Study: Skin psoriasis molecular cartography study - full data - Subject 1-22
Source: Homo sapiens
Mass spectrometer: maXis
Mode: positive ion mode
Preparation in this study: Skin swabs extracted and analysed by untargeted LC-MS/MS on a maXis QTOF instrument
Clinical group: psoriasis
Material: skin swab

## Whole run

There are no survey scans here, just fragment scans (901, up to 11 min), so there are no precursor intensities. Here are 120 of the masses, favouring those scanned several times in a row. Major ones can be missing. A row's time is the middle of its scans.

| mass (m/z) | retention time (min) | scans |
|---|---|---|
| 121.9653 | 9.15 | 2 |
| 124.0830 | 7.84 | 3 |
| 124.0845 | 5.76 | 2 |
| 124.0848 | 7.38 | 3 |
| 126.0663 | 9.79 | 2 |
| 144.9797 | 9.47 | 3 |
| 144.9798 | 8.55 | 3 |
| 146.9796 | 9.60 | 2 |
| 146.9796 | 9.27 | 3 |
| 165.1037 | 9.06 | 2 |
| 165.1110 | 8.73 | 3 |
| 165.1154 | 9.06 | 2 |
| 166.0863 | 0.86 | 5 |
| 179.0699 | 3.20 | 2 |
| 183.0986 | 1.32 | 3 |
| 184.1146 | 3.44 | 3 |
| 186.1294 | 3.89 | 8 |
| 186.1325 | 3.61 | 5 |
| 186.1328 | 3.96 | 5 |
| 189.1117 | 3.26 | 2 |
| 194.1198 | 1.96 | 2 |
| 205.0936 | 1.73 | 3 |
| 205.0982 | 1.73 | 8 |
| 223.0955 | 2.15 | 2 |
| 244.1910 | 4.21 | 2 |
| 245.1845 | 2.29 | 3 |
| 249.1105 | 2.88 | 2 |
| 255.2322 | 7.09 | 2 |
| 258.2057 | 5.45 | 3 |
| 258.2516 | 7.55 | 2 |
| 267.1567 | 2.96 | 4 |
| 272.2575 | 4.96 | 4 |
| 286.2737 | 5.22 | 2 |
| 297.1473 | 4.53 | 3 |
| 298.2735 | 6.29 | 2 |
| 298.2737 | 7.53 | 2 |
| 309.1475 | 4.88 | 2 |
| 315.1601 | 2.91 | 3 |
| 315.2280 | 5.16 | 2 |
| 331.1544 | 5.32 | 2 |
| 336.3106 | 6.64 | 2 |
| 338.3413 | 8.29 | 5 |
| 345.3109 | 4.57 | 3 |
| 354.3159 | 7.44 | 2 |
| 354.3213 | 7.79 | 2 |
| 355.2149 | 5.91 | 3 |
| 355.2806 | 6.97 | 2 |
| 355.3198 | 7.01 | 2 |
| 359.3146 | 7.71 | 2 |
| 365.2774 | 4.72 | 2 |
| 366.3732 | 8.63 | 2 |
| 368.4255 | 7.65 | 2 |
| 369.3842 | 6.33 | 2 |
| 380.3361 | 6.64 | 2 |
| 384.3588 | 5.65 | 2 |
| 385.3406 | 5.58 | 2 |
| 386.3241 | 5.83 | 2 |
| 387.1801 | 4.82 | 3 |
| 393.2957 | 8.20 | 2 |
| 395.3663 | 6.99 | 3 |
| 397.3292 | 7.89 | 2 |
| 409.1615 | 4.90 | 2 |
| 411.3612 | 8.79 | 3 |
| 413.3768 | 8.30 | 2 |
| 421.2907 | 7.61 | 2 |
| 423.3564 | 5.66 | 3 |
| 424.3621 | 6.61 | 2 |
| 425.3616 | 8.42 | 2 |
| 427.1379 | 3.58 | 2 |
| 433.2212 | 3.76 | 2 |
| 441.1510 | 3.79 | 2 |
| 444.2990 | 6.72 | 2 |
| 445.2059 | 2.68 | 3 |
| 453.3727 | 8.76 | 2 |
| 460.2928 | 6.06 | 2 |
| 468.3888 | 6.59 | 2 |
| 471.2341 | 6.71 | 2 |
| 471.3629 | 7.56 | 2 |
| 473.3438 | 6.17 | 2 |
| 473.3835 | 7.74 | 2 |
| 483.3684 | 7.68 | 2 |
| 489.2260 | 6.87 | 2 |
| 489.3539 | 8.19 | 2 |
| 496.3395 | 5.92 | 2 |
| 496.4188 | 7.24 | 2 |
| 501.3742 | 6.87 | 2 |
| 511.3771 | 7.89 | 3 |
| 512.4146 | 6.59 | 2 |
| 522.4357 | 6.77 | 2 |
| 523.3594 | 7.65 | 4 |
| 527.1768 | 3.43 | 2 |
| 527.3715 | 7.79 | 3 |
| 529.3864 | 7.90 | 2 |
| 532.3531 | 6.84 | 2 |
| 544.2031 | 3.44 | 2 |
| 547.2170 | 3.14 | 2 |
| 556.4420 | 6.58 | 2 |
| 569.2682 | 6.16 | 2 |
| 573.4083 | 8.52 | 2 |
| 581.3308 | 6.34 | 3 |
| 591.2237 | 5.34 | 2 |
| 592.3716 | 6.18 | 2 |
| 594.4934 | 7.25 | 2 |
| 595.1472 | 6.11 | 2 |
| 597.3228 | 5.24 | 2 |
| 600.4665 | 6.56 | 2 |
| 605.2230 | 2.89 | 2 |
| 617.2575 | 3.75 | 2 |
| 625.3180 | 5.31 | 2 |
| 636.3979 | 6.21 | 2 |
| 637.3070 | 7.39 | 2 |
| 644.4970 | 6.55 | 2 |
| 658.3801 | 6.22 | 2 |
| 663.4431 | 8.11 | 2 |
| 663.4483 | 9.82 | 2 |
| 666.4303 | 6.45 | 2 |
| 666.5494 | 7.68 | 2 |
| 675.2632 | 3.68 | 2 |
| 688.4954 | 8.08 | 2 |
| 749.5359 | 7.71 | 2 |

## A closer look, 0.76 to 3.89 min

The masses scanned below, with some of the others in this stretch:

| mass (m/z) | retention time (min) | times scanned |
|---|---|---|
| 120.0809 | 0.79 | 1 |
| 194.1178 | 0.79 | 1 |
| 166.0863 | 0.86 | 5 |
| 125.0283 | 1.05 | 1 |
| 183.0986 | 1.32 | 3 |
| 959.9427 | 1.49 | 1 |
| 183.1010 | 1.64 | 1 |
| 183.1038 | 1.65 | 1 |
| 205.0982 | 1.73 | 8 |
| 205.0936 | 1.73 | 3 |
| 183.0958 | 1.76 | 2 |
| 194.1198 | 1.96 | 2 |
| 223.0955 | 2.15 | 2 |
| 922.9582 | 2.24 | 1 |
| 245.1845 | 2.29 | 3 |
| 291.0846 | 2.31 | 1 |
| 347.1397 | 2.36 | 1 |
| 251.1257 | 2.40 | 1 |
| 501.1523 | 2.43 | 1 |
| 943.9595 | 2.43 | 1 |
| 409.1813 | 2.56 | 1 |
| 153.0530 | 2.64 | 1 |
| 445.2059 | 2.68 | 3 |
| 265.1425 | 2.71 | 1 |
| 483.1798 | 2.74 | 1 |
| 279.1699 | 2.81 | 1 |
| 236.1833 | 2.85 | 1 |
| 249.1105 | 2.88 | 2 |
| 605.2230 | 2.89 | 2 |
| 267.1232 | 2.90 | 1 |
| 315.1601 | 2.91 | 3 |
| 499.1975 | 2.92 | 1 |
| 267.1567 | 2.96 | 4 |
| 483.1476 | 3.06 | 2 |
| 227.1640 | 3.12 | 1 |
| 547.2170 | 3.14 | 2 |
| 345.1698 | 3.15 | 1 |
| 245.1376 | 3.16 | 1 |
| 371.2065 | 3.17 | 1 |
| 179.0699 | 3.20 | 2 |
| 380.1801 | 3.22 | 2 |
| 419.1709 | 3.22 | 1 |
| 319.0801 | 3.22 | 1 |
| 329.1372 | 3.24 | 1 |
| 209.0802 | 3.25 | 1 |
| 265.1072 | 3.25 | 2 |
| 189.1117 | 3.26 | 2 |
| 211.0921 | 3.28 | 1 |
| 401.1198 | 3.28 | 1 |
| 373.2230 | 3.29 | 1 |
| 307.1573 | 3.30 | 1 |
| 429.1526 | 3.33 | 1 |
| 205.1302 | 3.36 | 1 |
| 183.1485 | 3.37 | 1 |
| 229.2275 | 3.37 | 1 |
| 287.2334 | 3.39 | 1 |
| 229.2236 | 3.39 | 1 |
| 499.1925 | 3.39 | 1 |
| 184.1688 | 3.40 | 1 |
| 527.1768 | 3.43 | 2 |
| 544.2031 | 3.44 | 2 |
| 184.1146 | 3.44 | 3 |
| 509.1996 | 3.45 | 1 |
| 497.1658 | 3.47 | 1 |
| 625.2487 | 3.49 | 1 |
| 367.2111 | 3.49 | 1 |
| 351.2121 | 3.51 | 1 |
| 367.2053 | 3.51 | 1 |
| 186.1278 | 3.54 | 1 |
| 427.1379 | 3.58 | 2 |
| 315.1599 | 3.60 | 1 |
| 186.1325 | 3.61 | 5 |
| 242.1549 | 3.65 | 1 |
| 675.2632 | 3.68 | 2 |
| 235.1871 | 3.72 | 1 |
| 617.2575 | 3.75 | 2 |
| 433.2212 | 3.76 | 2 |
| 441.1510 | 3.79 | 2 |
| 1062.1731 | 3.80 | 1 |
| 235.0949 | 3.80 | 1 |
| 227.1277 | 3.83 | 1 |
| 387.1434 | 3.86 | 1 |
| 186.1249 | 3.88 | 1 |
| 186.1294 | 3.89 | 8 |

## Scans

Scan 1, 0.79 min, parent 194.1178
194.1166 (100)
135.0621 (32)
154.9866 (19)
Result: Composition C11H16NO2+; not identified further. A better scan would help confirm this.

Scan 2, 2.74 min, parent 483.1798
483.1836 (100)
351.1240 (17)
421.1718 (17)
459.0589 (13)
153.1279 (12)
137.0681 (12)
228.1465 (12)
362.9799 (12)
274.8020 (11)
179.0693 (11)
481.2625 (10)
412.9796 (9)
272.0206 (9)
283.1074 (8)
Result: Ion formula probably C21H32NaO11+. Another ion of the same compound would help confirm this.

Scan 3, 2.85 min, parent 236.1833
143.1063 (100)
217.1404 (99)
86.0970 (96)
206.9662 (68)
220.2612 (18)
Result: Ion formula probably C14H23N2O+. The selected precursor is its M+1 isotope peak.

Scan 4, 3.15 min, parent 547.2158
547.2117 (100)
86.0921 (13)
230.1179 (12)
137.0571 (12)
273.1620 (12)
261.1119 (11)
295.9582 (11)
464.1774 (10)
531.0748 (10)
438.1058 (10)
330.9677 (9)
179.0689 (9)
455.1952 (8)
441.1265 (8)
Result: Ion formula probably C26H36NaO11+. Another ion of the same compound would help confirm this.

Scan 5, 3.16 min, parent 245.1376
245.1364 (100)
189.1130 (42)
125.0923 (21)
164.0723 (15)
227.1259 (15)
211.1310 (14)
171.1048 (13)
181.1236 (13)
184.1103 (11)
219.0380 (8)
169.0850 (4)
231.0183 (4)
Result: Composition C12H21O5+; not identified further. A better scan would help confirm this.

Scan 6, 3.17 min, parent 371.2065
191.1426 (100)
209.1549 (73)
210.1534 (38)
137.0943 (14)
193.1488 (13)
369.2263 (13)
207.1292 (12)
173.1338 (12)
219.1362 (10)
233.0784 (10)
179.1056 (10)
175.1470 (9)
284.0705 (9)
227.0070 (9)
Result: Ion formula probably C19H31O7+.
Fragment ions: m/z 175.1470 C13H19+ loss of C6H12O7; m/z 179.1056 C11H15O2+ loss of C8H16O5; m/z 191.1426 C13H19O+ loss of C6H12O6; m/z 209.1549 C13H21O2+ loss of C6H10O5; m/z 219.1362 C14H19O2+ loss of C5H12O5

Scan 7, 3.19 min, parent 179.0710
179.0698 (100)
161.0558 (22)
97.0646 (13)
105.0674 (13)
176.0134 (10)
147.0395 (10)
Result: C10H11O3+; most likely C10H10O3 as [M+H]+. No structure assigned.

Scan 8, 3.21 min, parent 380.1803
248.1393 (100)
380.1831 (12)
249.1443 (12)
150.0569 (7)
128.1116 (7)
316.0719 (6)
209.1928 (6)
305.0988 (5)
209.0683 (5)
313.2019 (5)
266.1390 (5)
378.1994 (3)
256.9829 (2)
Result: Tentatively CCCCCC(=O)Cc1cnc2ccn(C3OC(CO)C(O)C3O)c(=O)n12 (C18H25N3O6, [M+H]+). A better scan would help confirm this.
Fragment ions: m/z 248.1393 C13H18N3O2+ loss of C5H8O4; m/z 266.1390 C14H20NO4+ loss of C4H6N2O2; m/z 380.1831 precursor
Candidates for C18H25N3O6 [M+H]+, with the chance of each: CCCCCC(=O)Cc1cnc2ccn(C3OC(CO)C(O)C3O)c(=O)n12 0.66; none of these 0.34

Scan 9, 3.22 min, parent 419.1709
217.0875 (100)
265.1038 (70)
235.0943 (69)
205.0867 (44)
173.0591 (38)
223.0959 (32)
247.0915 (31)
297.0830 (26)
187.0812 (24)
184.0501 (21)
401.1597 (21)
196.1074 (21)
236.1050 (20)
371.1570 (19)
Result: Composition C22H27O8+; not identified further. A better scan would help confirm this.

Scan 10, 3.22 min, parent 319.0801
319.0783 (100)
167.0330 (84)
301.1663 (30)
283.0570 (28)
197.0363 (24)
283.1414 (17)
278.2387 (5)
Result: Ion formula probably C16H15O7+.

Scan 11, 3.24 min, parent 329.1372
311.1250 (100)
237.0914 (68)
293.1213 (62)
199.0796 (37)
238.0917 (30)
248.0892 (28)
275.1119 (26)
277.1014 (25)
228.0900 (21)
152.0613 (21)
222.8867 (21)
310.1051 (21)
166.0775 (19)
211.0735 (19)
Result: C19H21O5+; most likely C19H20O5 as [M+H]+. No structure assigned. Much of the strong signal is not assigned to this ion.

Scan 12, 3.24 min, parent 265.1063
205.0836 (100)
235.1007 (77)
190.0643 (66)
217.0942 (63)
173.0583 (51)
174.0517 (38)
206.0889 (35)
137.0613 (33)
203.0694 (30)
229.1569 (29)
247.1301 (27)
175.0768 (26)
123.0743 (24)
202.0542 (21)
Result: Ion formula probably C12H18NaO5+. A better scan would help confirm this.

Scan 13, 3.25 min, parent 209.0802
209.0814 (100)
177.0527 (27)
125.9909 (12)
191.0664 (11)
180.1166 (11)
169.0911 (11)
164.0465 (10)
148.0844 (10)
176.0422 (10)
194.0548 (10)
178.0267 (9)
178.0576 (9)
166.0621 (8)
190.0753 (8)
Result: C11H13O4+; most likely C11H12O4 as [M+H]+. No structure assigned.

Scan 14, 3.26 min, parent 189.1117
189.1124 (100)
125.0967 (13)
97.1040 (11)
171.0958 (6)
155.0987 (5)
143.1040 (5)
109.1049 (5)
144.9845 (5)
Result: C9H17O4+; most likely C9H16O4 as [M+H]+. No structure assigned.

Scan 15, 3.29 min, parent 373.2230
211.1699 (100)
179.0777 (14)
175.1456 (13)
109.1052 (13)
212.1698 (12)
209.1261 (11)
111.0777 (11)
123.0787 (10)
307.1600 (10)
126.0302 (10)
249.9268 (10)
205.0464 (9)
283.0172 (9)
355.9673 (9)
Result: C19H33O7+; most likely C19H32O7 as [M+H]+. No structure assigned.
Fragment ions: m/z 211.1699 C13H23O2+ loss of C6H10O5
Candidates for C19H32O7 [M+H]+, with the chance of each: Megastigm-5-en-4-one 9-glucoside, CC1=C(CCC(C)OC2OC(CO)C(O)C(O)C2O)C(C)(C)CCC1=O 0.12; none of these 0.88

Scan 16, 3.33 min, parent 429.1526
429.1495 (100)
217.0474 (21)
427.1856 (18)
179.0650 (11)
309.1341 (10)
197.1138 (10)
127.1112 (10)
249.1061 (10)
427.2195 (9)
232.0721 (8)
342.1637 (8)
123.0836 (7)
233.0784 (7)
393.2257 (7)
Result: Ion formula probably C21H26NaO8+. A better scan would help confirm this.

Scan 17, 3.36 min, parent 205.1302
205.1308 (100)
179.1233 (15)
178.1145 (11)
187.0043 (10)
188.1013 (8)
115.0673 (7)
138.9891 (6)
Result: Ion formula probably C10H18N2NaO+. A better scan would help confirm this.

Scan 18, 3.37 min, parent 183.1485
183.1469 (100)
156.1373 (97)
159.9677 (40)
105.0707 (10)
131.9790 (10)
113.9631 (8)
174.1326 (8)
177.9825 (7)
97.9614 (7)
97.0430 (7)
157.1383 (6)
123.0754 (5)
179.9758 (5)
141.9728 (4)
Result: Losses from the precursor: HCN to 156.1373.

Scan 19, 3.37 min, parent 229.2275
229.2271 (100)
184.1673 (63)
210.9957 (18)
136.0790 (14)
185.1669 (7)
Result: Composition C13H29N2O+; not identified further. A better scan would help confirm this.

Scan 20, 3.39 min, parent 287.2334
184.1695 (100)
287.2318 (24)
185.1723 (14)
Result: [M+H]+ of C15H30N2O3, probably carboxymethyl-dimethyl-[3-(octanoylamino)propyl]azanium, CCCCCCCC(=O)NCCC[N+](C)(C)CC(=O)[O-].
Fragment ions: m/z 184.1695 C11H22NO+ (piece *CCCNC(=O)CCCCCCC); m/z 287.2318 precursor
Candidates for C15H30N2O3 [M+H]+, with the chance of each: carboxymethyl-dimethyl-[3-(octanoylamino)propyl]azanium, CCCCCCCC(=O)NCCC[N+](C)(C)CC(=O)[O-] 0.81; none of these 0.19

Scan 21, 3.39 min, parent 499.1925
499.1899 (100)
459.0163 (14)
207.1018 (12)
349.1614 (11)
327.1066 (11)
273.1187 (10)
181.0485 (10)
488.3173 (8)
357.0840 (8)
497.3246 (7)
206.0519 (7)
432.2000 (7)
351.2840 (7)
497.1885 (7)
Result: Composition C25H32NaO9+; not identified further. Another ion of the same compound would help confirm this.

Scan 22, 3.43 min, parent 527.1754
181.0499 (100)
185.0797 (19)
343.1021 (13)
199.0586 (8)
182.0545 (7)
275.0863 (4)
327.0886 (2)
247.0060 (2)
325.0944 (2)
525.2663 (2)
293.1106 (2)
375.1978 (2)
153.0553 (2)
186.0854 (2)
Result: Tentatively COc1cc(C(=O)OCC2OC(Oc3cc(OC)c(OC)c(OC)c3)C(O)C(O)C2O)cc(OC)c1O or a related isomer (C24H30O13, [M+H]+). Class: Tannins.
Fragment ions: m/z 181.0499 C9H9O4+; m/z 185.0797 C9H13O4+; m/z 199.0586 C9H11O5+; m/z 343.1021 C15H19O9+ loss of C9H12O4
Candidates for C24H30O13 [M+H]+, with the chance of each: COc1cc(C(=O)OCC2OC(Oc3cc(OC)c(OC)c(OC)c3)C(O)C(O)C2O)cc(OC)c1O 0.12; COc1cc(OC)c(OC2OC(COC(=O)c3cc(OC)c(O)c(OC)c3)C(O)C(O)C2O)c(OC)c1 (in silico) 0.04; none of these 0.84

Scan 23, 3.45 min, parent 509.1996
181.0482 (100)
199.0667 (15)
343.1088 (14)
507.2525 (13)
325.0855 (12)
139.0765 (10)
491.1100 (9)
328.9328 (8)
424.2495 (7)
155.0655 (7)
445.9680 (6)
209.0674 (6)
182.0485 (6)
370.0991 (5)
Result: Ion formula probably C25H33O11+. A better scan would help confirm this.
Fragment ions: m/z 181.0482 C9H9O4+

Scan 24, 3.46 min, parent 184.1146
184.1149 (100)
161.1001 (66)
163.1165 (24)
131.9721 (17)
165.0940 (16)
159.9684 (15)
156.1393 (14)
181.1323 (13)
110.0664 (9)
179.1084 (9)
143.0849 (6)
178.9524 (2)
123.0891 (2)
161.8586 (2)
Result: Unknown.

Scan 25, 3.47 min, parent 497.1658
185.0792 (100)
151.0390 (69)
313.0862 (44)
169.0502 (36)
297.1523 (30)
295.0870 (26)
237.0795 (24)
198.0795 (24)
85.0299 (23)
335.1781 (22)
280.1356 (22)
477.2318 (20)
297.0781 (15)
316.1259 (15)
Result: Composition C23H29O12+; not identified further.

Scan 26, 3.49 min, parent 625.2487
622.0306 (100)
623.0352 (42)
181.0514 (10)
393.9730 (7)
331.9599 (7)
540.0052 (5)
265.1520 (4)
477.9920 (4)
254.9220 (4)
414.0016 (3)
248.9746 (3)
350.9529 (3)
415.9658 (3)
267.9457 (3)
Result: Ion formula probably C30H41O14+. A better scan would help confirm this. Much of the strong signal is not assigned to this ion.

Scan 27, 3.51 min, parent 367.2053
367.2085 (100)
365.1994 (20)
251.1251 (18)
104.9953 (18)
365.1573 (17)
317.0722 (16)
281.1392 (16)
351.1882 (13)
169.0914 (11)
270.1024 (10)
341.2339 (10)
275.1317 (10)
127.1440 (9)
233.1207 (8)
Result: Ion formula probably C16H27N6O4+. A better scan would help confirm this.

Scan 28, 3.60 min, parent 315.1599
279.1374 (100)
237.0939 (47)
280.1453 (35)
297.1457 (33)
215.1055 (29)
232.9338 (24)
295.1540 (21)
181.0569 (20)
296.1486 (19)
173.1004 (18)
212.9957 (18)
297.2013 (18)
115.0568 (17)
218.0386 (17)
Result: Ion formula probably C19H23O4+.

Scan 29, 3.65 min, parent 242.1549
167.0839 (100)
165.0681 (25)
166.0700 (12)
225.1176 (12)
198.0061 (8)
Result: Ion formula probably C16H20NO+. A better scan would help confirm this.

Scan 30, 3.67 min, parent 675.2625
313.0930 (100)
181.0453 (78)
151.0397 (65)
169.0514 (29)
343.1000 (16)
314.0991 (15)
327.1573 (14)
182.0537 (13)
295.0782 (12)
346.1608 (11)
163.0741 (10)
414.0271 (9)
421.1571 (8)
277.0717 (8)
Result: Tentatively COc1cc(CC(CO)C(CO)Cc2ccc(OC3OC(COC(=O)c4ccc(O)c(OC)c4)C(O)C(O)C3O)c(OC)c2)ccc1O or a related isomer (C34H42O14, [M+H]+). Class: Lignan glycosides.
Fragment ions: m/z 151.0397 C8H7O3+; m/z 163.0741 C10H11O2+; m/z 277.0717 C14H13O6+; m/z 313.0930 C14H17O8+; m/z 327.1573 C20H23O4+; m/z 343.1000 C15H19O9+; m/z 346.1608 C16H26O8+•; m/z 421.1571 C14H29O14+

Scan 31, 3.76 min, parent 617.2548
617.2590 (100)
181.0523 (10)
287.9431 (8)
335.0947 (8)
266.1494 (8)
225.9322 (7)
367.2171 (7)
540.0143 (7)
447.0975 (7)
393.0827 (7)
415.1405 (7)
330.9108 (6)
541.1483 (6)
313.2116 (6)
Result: Ion formula probably C30H42NaO12+. A better scan would help confirm this.

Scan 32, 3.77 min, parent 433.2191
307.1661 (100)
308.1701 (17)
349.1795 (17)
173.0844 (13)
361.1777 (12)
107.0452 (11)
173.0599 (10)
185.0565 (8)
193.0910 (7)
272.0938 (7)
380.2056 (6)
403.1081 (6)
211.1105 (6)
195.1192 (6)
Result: Ion formula probably C24H33O7+. A better scan would help confirm this. Much of the strong signal is not assigned to this ion.

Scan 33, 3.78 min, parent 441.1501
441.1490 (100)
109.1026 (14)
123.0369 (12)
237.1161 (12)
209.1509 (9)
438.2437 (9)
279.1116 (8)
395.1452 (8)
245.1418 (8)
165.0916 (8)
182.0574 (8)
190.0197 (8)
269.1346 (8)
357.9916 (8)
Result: Ion formula probably C22H26NaO8+. A better scan would help confirm this.

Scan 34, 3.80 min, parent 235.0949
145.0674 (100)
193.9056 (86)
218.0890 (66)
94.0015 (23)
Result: Ion formula probably C13H15O4+. A better scan would help confirm this.

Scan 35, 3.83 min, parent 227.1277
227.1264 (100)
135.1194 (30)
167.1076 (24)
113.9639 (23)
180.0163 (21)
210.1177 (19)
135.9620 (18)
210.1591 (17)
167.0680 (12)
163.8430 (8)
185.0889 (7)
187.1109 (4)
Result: Composition C12H19O4+; not identified further. A better scan would help confirm this.

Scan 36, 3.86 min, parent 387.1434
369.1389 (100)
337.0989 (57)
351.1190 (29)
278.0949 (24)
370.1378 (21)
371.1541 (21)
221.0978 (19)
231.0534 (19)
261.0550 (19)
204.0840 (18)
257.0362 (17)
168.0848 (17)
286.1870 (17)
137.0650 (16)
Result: Ion formula probably C21H23O7+. A better scan would help confirm this. Much of the strong signal is not assigned to this ion.

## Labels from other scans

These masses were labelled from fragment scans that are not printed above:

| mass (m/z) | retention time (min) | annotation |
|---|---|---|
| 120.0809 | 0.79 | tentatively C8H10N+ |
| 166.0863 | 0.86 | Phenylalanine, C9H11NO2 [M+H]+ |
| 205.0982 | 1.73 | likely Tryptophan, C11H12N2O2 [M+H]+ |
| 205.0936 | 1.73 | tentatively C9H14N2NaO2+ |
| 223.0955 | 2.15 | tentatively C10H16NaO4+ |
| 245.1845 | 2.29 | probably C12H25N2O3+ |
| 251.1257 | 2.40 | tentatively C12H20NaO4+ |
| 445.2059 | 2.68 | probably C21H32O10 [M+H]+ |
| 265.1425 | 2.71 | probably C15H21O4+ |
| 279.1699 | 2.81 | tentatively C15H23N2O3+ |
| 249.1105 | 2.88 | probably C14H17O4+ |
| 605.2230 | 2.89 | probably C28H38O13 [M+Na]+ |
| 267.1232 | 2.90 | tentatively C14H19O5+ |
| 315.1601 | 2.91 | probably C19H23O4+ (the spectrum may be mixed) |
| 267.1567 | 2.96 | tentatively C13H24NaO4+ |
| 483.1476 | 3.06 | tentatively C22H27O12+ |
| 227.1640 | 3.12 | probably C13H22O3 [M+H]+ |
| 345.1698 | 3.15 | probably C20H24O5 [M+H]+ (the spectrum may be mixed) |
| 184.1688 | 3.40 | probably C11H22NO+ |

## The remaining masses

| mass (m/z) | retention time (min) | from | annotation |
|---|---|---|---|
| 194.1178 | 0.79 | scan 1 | probably C11H16NO2+ |
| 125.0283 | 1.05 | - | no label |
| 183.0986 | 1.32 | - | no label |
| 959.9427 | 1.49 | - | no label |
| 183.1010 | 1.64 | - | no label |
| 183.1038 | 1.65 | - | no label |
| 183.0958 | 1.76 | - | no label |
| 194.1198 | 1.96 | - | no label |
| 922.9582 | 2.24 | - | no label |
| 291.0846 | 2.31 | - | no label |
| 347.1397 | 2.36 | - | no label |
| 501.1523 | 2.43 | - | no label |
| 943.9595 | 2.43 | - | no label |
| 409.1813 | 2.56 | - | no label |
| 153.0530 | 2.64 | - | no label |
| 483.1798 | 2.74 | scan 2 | tentatively C21H32NaO11+ |
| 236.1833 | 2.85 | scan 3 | perhaps an isotope peak of C14H23N2O+ |
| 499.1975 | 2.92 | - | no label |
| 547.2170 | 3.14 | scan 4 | tentatively C26H36NaO11+ |
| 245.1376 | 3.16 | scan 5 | probably C12H21O5+ |
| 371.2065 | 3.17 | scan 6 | tentatively C19H31O7+ |
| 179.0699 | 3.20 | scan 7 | probably C10H10O3 [M+H]+ |
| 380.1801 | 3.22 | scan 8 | tentatively CCCCCC(=O)Cc1cnc2ccn(C3OC(CO)C(O)C3O)c(=O)n12, C18H25N3O6 [M+H]+ |
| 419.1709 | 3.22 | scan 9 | probably C22H27O8+ |
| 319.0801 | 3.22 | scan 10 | tentatively C16H15O7+ |
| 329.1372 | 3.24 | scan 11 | probably C19H20O5 [M+H]+ (the spectrum may be mixed) |
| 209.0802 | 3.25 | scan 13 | probably C11H12O4 [M+H]+ |
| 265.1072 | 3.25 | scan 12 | tentatively C12H18NaO5+ |
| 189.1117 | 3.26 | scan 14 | probably C9H16O4 [M+H]+ |
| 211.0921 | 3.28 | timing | probably [M+Na]+ of the molecule that gives 189.1117 (C9H16O4) |
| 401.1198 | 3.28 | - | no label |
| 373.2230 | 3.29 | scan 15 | probably C19H32O7 [M+H]+ |
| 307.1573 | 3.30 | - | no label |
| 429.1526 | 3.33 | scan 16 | tentatively C21H26NaO8+ |
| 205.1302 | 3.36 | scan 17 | tentatively C10H18N2NaO+ |
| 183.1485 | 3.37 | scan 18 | no label |
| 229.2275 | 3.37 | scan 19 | probably C13H29N2O+ |
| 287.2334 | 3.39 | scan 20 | likely carboxymethyl-dimethyl-[3-(octanoylamino)propyl]azanium, C15H30N2O3 [M+H]+, usually a lab contaminant |
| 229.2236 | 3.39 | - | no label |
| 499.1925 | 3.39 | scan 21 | probably C25H32NaO9+ |
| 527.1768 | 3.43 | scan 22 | tentatively COc1cc(C(=O)OCC2OC(Oc3cc(OC)c(OC)c(OC)c3)C(O)C(O)C2O)cc(OC)c1O or an isomer, C24H30O13 [M+H]+ |
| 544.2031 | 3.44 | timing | probably [M+NH4]+ of the molecule that gives 527.1768 (C24H30O13) |
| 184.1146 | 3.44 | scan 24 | no label |
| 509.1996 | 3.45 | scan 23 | tentatively C25H33O11+ |
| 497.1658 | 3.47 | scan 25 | probably C23H29O12+ |
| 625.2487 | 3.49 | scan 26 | tentatively C30H41O14+ (the spectrum may be mixed) |
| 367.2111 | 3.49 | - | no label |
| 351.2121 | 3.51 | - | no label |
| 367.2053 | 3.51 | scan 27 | tentatively C16H27N6O4+ |
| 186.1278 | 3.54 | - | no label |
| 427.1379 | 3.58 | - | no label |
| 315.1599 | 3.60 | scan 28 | tentatively C19H23O4+ |
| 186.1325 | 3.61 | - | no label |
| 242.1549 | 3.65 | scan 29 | tentatively C16H20NO+ |
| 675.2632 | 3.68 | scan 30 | tentatively COc1cc(CC(CO)C(CO)Cc2ccc(OC3OC(COC(=O)c4ccc(O)c(OC)c4)C(O)C(O)C3O)c(OC)c2)ccc1O or an isomer, C34H42O14 [M+H]+ |
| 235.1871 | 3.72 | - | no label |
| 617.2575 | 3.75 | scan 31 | tentatively C30H42NaO12+ |
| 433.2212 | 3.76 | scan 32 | tentatively C24H33O7+ (the spectrum may be mixed) |
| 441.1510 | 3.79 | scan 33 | tentatively C22H26NaO8+ |
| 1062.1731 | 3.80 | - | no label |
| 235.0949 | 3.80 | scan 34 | tentatively C13H15O4+ |
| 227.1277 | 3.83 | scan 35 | probably C12H19O4+ |
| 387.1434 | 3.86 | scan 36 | tentatively C21H23O7+ (the spectrum may be mixed) |
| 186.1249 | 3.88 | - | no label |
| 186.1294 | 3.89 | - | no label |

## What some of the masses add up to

- At 3.26 min, 2 masses probably come from one molecule, C9H16O4: 189.1117 [M+H]+ and 211.0921 [M+Na]+.
- At 3.43 min, 2 masses probably come from one molecule, tentatively COc1cc(C(=O)OCC2OC(Oc3cc(OC)c(OC)c(OC)c3)C(O)C(O)C2O)cc(OC)c1O or an isomer (C24H30O13): 527.1768 [M+H]+ and 544.2031 [M+NH4]+.